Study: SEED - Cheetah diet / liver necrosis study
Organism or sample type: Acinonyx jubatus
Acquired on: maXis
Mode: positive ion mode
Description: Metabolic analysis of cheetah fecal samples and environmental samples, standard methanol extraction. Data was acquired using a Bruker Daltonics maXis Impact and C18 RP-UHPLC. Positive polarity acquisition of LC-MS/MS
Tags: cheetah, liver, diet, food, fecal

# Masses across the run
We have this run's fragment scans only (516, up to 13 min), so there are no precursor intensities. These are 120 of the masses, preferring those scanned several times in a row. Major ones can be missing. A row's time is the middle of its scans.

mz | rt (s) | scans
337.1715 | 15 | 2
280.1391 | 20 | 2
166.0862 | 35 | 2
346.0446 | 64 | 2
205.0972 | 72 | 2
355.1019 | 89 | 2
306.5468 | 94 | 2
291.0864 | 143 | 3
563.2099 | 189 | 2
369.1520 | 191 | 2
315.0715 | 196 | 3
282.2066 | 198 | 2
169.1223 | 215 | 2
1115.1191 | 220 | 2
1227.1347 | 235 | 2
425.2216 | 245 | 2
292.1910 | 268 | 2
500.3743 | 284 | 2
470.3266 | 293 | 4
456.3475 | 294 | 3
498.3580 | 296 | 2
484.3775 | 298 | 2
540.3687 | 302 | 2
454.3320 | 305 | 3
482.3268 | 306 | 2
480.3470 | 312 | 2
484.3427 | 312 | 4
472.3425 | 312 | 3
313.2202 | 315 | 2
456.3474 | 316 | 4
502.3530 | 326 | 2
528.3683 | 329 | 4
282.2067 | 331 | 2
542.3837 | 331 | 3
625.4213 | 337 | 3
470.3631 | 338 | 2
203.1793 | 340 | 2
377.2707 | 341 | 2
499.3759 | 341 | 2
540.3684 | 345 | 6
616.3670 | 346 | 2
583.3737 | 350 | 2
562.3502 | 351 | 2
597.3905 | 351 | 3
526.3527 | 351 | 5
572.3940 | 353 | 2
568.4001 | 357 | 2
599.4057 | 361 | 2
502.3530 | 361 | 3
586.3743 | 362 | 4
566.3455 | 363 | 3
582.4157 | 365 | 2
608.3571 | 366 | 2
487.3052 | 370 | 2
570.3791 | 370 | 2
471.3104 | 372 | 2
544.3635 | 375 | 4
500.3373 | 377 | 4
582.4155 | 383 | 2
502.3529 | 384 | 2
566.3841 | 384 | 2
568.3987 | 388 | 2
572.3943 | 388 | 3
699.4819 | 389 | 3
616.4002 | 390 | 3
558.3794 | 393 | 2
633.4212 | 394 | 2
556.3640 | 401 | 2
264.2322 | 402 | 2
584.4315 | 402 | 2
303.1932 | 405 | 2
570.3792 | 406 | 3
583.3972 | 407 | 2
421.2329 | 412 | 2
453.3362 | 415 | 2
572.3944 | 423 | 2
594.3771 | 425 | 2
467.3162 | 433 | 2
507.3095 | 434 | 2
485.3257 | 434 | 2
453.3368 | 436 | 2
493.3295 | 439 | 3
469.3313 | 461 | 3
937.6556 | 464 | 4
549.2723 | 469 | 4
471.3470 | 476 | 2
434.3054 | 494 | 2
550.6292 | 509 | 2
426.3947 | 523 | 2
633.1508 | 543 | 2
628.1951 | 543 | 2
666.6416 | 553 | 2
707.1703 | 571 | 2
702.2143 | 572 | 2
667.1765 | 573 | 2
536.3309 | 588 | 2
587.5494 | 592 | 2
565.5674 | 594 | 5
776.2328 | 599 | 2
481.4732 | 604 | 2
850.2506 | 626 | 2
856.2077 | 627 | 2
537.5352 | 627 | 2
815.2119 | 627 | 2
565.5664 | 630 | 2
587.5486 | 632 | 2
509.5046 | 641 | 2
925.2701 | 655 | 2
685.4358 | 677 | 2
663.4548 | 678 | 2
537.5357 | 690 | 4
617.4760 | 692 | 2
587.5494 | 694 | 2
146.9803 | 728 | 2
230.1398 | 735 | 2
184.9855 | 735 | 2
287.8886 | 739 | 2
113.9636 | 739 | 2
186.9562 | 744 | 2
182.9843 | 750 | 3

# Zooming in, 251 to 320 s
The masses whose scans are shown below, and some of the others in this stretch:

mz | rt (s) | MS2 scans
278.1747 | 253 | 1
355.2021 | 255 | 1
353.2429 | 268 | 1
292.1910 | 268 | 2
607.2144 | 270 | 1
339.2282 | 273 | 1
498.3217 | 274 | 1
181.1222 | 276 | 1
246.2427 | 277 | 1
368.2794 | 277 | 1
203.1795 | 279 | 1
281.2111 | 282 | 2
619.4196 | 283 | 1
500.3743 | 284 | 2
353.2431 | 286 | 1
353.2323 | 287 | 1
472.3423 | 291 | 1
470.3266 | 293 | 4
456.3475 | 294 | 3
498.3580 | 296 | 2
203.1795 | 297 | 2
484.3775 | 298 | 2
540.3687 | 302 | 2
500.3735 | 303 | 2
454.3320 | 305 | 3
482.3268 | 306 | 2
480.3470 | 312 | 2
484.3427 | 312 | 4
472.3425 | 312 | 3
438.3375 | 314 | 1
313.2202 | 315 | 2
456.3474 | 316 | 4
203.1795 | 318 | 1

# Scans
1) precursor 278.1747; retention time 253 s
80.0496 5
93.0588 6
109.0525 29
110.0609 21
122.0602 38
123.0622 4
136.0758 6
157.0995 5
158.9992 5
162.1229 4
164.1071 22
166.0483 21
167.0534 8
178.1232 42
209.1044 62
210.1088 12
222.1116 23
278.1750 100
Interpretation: Ion formula C16H24NO3+; adduct and structure open. Confidence 0.92.
Annotated peaks:
- 80.0496 C5H6N+
- 109.0525 C6H7NO+•
- 110.0609 C6H8NO+
- 122.0602 C7H8NO+
- 136.0758 C8H10NO+
- 164.1071 C10H14NO+
- 178.1232 C11H16NO+
- 209.1044 C11H15NO3+•
- 222.1116 C12H16NO3+
- 278.1750 precursor

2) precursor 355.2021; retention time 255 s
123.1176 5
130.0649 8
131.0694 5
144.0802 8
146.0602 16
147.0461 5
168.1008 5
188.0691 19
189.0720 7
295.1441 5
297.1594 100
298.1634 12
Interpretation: Best ion formula, uncertain: C21H27N2O3+. Confidence 0.75.
Annotated peaks:
- 123.1176 C9H15+
- 130.0649 C9H8N+
- 131.0694 C6H11O3+
- 144.0802 C10H10N+
- 146.0602 C9H8NO+
- 295.1441 C18H19N2O2+
- 297.1594 C18H21N2O2+

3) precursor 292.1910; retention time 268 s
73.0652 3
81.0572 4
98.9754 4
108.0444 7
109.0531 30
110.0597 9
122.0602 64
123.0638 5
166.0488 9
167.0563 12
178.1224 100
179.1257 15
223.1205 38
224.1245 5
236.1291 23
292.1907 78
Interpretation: C17H26NO3+; most likely C17H25NO3 as [M+H]+. No structure assigned. Confidence 0.93. Likely class: Carboxylic acids and derivatives.
Annotated peaks:
- 108.0444 C6H6NO+
- 109.0531 C6H7NO+•
- 110.0597 C6H8NO+
- 122.0602 C7H8NO+
- 178.1224 C11H16NO+
- 223.1205 C12H17NO3+•
- 236.1291 C13H18NO3+
- 292.1907 precursor

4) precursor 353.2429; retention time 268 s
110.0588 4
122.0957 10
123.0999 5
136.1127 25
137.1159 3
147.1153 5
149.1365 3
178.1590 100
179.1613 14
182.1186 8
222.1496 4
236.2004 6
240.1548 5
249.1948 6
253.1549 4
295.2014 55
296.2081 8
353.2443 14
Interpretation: Best ion formula, uncertain: C19H33N2O4+. Confidence 0.51.
Annotated peaks:
- 122.0957 C8H12N+
- 136.1127 C9H14N+
- 178.1590 C12H20N+
- 182.1186 C10H16NO2+
- 236.2004 C15H26NO+
- 253.1549 C13H21N2O3+
- 295.2014 C16H27N2O3+
- 353.2443 precursor

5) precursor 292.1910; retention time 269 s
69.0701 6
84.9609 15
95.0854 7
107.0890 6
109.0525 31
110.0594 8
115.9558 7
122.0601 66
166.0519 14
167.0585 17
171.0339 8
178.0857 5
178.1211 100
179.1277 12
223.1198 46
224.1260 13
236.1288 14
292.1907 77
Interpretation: C17H26NO3+; most likely C17H25NO3 as [M+H]+. No structure assigned. Confidence 0.92. Likely class: Carboxylic acids and derivatives.
Annotated peaks:
- 69.0701 C5H9+
- 95.0854 C7H11+
- 109.0525 C6H7NO+•
- 110.0594 C6H8NO+
- 122.0601 C7H8NO+
- 167.0585 C8H9NO3+•
- 178.0857 C10H12NO2+
- 223.1198 C12H17NO3+•
- 236.1288 C13H18NO3+
- 292.1907 precursor

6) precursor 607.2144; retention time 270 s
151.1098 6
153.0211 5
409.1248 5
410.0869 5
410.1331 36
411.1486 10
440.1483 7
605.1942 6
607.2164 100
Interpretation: Best ion formula, uncertain: C31H36NaO11+. Confidence 0.59.
Possible structures for C31H36O11 [M+Na]+ (probability):
- 0.22 buddlenol B, COc1cc(C(O)C(CO)Oc2c(OC)cc(C3Oc4c(OC)cc(C=CCO)cc4C3CO)cc2OC)ccc1O
- 0.05 Hedyotol C, COc1cc(C(O)C(CO)Oc2c(OC)cc(C3OCC4C(c5ccc(O)c(OC)c5)OCC34)cc2OC)ccc1O
- 0.05 COc1cc(C(O)C(OC)Oc2c(OC)cc(C3OCC4C(c5ccc(O)c(OC)c5)OCC34)cc2OC)ccc1O
- 0.68 not listed
Annotated peaks:
- 151.1098 C8H16NaO+
- 409.1248 C21H22NaO7+
- 410.1331 C21H23NaO7+•
- 440.1483 C24H24O8+•
- 607.2164 precursor

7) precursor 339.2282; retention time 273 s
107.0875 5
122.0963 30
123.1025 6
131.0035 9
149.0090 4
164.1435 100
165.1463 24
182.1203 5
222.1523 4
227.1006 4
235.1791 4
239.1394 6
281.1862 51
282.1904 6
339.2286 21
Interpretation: Tentative formulas, best first: C18H31N2O4+ 0.22. By mass alone: 164.1435 C11H18N+, 122.0963 C8H12N+.

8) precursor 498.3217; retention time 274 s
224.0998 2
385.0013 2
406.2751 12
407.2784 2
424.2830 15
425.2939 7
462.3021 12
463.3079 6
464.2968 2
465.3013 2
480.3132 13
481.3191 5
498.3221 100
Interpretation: C30H44NO5+; most likely C30H43NO5 as [M+H]+. No structure assigned. Confidence 0.80.
Annotated peaks:
- 406.2751 C27H36NO2+
- 425.2939 C27H39NO3+•
- 462.3021 C30H40NO3+
- 480.3132 C30H42NO4+
- 498.3221 precursor

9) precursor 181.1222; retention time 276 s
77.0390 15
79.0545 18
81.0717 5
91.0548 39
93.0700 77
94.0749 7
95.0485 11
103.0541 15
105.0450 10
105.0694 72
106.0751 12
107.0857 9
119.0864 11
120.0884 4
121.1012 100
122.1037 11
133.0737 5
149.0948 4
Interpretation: Ion formula C11H17O2+; adduct and structure open. Confidence 1.00.
Annotated peaks:
- 77.0390 C6H5+
- 79.0545 C6H7+
- 91.0548 C7H7+
- 93.0700 C7H9+
- 95.0485 C6H7O+
- 103.0541 C8H7+
- 105.0694 C8H9+
- 107.0857 C8H11+
- 119.0864 C9H11+
- 121.1012 C9H13+

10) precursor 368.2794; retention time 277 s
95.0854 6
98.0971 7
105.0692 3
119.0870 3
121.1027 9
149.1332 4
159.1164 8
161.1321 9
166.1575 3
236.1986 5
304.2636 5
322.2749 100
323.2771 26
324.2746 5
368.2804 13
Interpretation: Ion formula C21H38NO4+; adduct and structure open. Confidence 0.99.
Annotated peaks:
- 95.0854 C7H11+
- 98.0971 C6H12N+
- 159.1164 C12H15+
- 161.1321 C12H17+
- 304.2636 C20H34NO+
- 322.2749 C20H36NO2+
- 368.2804 precursor

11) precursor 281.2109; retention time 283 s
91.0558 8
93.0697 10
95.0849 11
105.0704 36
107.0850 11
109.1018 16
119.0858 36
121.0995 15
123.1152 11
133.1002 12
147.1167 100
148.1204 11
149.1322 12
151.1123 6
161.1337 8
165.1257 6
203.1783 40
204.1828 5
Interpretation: Ion formula C17H29O3+; adduct and structure open. Confidence 1.00.
Annotated peaks:
- 93.0697 C7H9+
- 95.0849 C7H11+
- 105.0704 C8H9+
- 107.0850 C8H11+
- 109.1018 C8H13+
- 119.0858 C9H11+
- 147.1167 C11H15+
- 149.1322 C11H17+
- 151.1123 C10H15O+

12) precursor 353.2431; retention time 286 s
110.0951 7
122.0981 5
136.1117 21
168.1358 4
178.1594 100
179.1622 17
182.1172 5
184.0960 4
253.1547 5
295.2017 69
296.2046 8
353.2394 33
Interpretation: Best ion formula, uncertain: C19H33N2O4+. Confidence 0.51.
Annotated peaks:
- 136.1117 C9H14N+
- 178.1594 C12H20N+
- 182.1172 C10H16NO2+
- 184.0960 C9H14NO3+
- 253.1547 C13H21N2O3+
- 295.2017 C16H27N2O3+

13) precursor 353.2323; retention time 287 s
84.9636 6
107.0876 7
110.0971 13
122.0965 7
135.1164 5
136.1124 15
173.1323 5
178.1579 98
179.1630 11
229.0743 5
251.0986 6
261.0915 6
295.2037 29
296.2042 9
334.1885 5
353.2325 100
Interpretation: By mass alone: 173.1323 C13H17+, 136.1124 C9H14N+, 135.1164 C10H15+, 122.0965 C8H12N+, 110.0971 C7H12N+.

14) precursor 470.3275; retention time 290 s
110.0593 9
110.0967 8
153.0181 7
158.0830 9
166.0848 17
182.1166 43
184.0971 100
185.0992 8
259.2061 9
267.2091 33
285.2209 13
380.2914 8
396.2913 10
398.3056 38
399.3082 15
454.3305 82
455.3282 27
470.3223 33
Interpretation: By mass alone: 110.0967 C7H12N+.

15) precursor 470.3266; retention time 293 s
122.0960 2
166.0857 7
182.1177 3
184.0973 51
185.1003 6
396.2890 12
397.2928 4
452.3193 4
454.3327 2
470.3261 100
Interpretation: Best ion formula, uncertain: C29H44NO4+. Confidence 0.61.
Annotated peaks:
- 166.0857 C9H12NO2+
- 182.1177 C10H16NO2+
- 184.0973 C9H14NO3+
- 396.2890 C26H38NO2+
- 470.3261 precursor

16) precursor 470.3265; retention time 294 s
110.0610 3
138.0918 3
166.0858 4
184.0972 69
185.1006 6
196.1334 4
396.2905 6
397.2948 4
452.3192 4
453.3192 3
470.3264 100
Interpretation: Best ion formula, uncertain: C29H44NO4+. Confidence 0.61.
Annotated peaks:
- 110.0610 C6H8NO+
- 166.0858 C9H12NO2+
- 184.0972 C9H14NO3+
- 196.1334 C11H18NO2+
- 396.2905 C26H38NO2+
- 470.3264 precursor

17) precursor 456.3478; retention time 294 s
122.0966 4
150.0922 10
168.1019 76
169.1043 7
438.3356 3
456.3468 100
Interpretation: Best ion formula, uncertain: C29H46NO3+. Confidence 0.51.
Annotated peaks:
- 122.0966 C8H12N+
- 150.0922 C9H12NO+
- 168.1019 C9H14NO2+
- 438.3356 C29H44NO2+
- 456.3468 precursor

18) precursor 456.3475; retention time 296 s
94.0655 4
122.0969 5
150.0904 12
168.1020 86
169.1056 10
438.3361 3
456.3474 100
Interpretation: Best ion formula, uncertain: C29H46NO3+. Confidence 0.51.
Annotated peaks:
- 94.0655 C6H8N+
- 122.0969 C8H12N+
- 168.1020 C9H14NO2+
- 456.3474 precursor

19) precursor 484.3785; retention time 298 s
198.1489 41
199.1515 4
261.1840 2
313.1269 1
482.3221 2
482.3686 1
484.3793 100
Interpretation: Tentative formulas, best first: C31H50NO3+ 0.64. Top candidate: [M+H]+ of C31H49NO3. Under C31H50NO3+: assigned ions: 261.1840 C17H25O2+, 198.1489 C11H20NO2+.

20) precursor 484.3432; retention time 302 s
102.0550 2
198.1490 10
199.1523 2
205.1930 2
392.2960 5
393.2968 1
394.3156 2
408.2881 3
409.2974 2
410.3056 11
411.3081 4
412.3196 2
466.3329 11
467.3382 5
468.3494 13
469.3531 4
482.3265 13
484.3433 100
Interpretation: Best ion formula, uncertain: C30H46NO4+. A better scan would help confirm this. Confidence 0.82.
Annotated peaks:
- 102.0550 C4H8NO2+
- 198.1490 C11H20NO2+
- 392.2960 C27H38NO+
- 409.2974 C27H39NO2+•
- 410.3056 C27H40NO2+
- 412.3196 C27H42NO2+
- 466.3329 C30H44NO3+
- 484.3433 precursor

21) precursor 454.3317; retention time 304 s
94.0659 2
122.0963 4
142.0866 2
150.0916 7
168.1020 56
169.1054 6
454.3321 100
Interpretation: Best ion formula, uncertain: C29H44NO3+. Confidence 0.68.
Annotated peaks:
- 122.0963 C8H12N+
- 150.0916 C9H12NO+
- 168.1020 C9H14NO2+
- 454.3321 precursor

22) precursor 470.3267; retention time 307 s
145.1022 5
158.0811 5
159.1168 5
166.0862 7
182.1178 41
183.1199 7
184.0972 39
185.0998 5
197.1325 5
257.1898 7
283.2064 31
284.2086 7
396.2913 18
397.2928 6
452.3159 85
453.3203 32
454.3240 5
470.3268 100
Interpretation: Ion formula C29H44NO4+; adduct and structure open. Confidence 0.98.
Annotated peaks:
- 145.1022 C11H13+
- 158.0811 C7H12NO3+
- 159.1168 C12H15+
- 166.0862 C9H12NO2+
- 182.1178 C10H16NO2+
- 184.0972 C9H14NO3+
- 197.1325 C15H17+
- 257.1898 C18H25O+
- 283.2064 C20H27O+
- 396.2913 C26H38NO2+
- 452.3159 C29H42NO3+
- 470.3268 precursor

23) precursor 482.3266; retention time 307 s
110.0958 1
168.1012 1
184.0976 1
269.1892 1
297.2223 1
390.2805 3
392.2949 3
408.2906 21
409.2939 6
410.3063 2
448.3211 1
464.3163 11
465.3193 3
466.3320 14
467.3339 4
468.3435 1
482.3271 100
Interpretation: Best ion formula, uncertain: C30H44NO4+. Confidence 0.63.
Annotated peaks:
- 390.2805 C27H36NO+
- 392.2949 C27H38NO+
- 408.2906 C27H38NO2+
- 410.3063 C27H40NO2+
- 464.3163 C30H42NO3+
- 482.3271 precursor

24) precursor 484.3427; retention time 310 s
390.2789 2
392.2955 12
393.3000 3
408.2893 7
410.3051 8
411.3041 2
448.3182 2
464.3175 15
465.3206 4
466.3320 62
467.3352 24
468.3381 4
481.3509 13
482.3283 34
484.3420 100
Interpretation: C30H46NO4+; most likely C30H45NO4 as [M+H]+. No structure assigned. Confidence 0.83.
Annotated peaks:
- 392.2955 C27H38NO+
- 408.2893 C27H38NO2+
- 410.3051 C27H40NO2+
- 466.3320 C30H44NO3+
- 484.3420 precursor

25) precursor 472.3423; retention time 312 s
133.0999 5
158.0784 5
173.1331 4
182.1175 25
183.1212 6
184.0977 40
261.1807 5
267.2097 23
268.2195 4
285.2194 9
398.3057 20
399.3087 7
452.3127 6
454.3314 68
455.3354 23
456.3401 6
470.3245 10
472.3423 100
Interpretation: Ion formula C29H46NO4+; adduct and structure open. Confidence 0.99. Likely class: Steroids and steroid derivatives.
Annotated peaks:
- 173.1331 C13H17+
- 182.1175 C10H16NO2+
- 184.0977 C9H14NO3+
- 398.3057 C26H40NO2+
- 454.3314 C29H44NO3+
- 472.3423 precursor

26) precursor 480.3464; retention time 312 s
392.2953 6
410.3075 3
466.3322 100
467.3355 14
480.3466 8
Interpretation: Tentative formulas, best first: C31H46NO3+ 0.66. Top candidate: [M+H]+ of C31H45NO3. Under C31H46NO3+: assigned product ions: 466.3322 C30H44NO3+, 392.2953 C27H38NO+.

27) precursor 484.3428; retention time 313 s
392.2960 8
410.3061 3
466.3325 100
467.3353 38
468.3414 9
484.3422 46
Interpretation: C30H46NO4+; most likely C30H45NO4 as [M+H]+. No structure assigned. Confidence 0.80.
Annotated peaks:
- 392.2960 C27H38NO+
- 466.3325 C30H44NO3+
- 484.3422 precursor

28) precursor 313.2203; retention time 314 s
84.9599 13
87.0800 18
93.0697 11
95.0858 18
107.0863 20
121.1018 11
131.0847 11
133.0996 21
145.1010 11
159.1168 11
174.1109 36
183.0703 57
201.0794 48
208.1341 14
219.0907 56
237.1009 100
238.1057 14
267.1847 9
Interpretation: By mass alone: 121.1018 C9H13+, 107.0863 C8H11+, 95.0858 C7H11+, 93.0697 C7H9+.

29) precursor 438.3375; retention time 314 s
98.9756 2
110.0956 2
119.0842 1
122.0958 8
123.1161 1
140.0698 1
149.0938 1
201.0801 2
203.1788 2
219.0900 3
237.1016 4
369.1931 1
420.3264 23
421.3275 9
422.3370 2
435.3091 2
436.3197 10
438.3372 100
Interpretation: Best ion formula, uncertain: C29H44NO2+. Confidence 0.55.
Annotated peaks:
- 110.0956 C7H12N+
- 122.0958 C8H12N+
- 123.1161 C9H15+
- 140.0698 C7H10NO2+
- 203.1788 C15H23+
- 420.3264 C29H42NO+
- 438.3372 precursor

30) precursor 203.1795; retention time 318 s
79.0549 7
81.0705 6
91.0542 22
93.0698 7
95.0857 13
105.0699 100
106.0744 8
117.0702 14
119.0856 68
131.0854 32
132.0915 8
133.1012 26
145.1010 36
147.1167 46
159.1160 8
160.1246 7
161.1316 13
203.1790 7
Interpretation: Ion formula C15H23+; adduct and structure open. Confidence 1.00.
Annotated peaks:
- 79.0549 C6H7+
- 81.0705 C6H9+
- 91.0542 C7H7+
- 93.0698 C7H9+
- 95.0857 C7H11+
- 105.0699 C8H9+
- 117.0702 C9H9+
- 119.0856 C9H11+
- 131.0854 C10H11+
- 133.1012 C10H13+
- 145.1010 C11H13+
- 147.1167 C11H15+
- 159.1160 C12H15+
- 161.1316 C12H17+
- 203.1790 precursor

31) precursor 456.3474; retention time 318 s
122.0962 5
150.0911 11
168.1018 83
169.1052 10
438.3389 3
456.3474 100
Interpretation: Best ion formula, uncertain: C29H46NO3+. Confidence 0.51.
Annotated peaks:
- 122.0962 C8H12N+
- 150.0911 C9H12NO+
- 168.1018 C9H14NO2+
- 456.3474 precursor

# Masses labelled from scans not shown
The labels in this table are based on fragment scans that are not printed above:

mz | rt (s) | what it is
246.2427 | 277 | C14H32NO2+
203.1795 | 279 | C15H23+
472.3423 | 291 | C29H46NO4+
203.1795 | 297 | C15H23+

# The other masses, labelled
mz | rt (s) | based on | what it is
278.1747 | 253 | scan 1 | C16H24NO3+
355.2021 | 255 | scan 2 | tentatively C21H27N2O3+
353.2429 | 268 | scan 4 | tentatively C19H33N2O4+
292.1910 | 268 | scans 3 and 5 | probably C17H25NO3 [M+H]+
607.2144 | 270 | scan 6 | tentatively C31H36NaO11+
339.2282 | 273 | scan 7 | no label
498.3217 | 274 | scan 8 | probably C30H43NO5 [M+H]+
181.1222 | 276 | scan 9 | C11H17O2+
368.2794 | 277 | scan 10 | C21H38NO4+
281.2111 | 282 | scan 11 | C17H29O3+
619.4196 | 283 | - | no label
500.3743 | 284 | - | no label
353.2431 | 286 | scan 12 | tentatively C19H33N2O4+
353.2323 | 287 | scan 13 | no label
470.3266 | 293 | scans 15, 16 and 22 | tentatively C29H44NO4+
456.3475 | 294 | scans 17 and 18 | tentatively C29H46NO3+
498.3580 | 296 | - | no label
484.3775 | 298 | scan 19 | no label
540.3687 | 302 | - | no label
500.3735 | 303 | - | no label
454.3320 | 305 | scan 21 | tentatively C29H44NO3+
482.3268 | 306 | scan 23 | tentatively C30H44NO4+
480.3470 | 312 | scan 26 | no label
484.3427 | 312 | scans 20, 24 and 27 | probably C30H45NO4 [M+H]+
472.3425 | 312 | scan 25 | C29H46NO4+
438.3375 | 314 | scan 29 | tentatively C29H44NO2+
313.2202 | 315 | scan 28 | no label
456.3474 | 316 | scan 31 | tentatively C29H46NO3+
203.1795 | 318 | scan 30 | C15H23+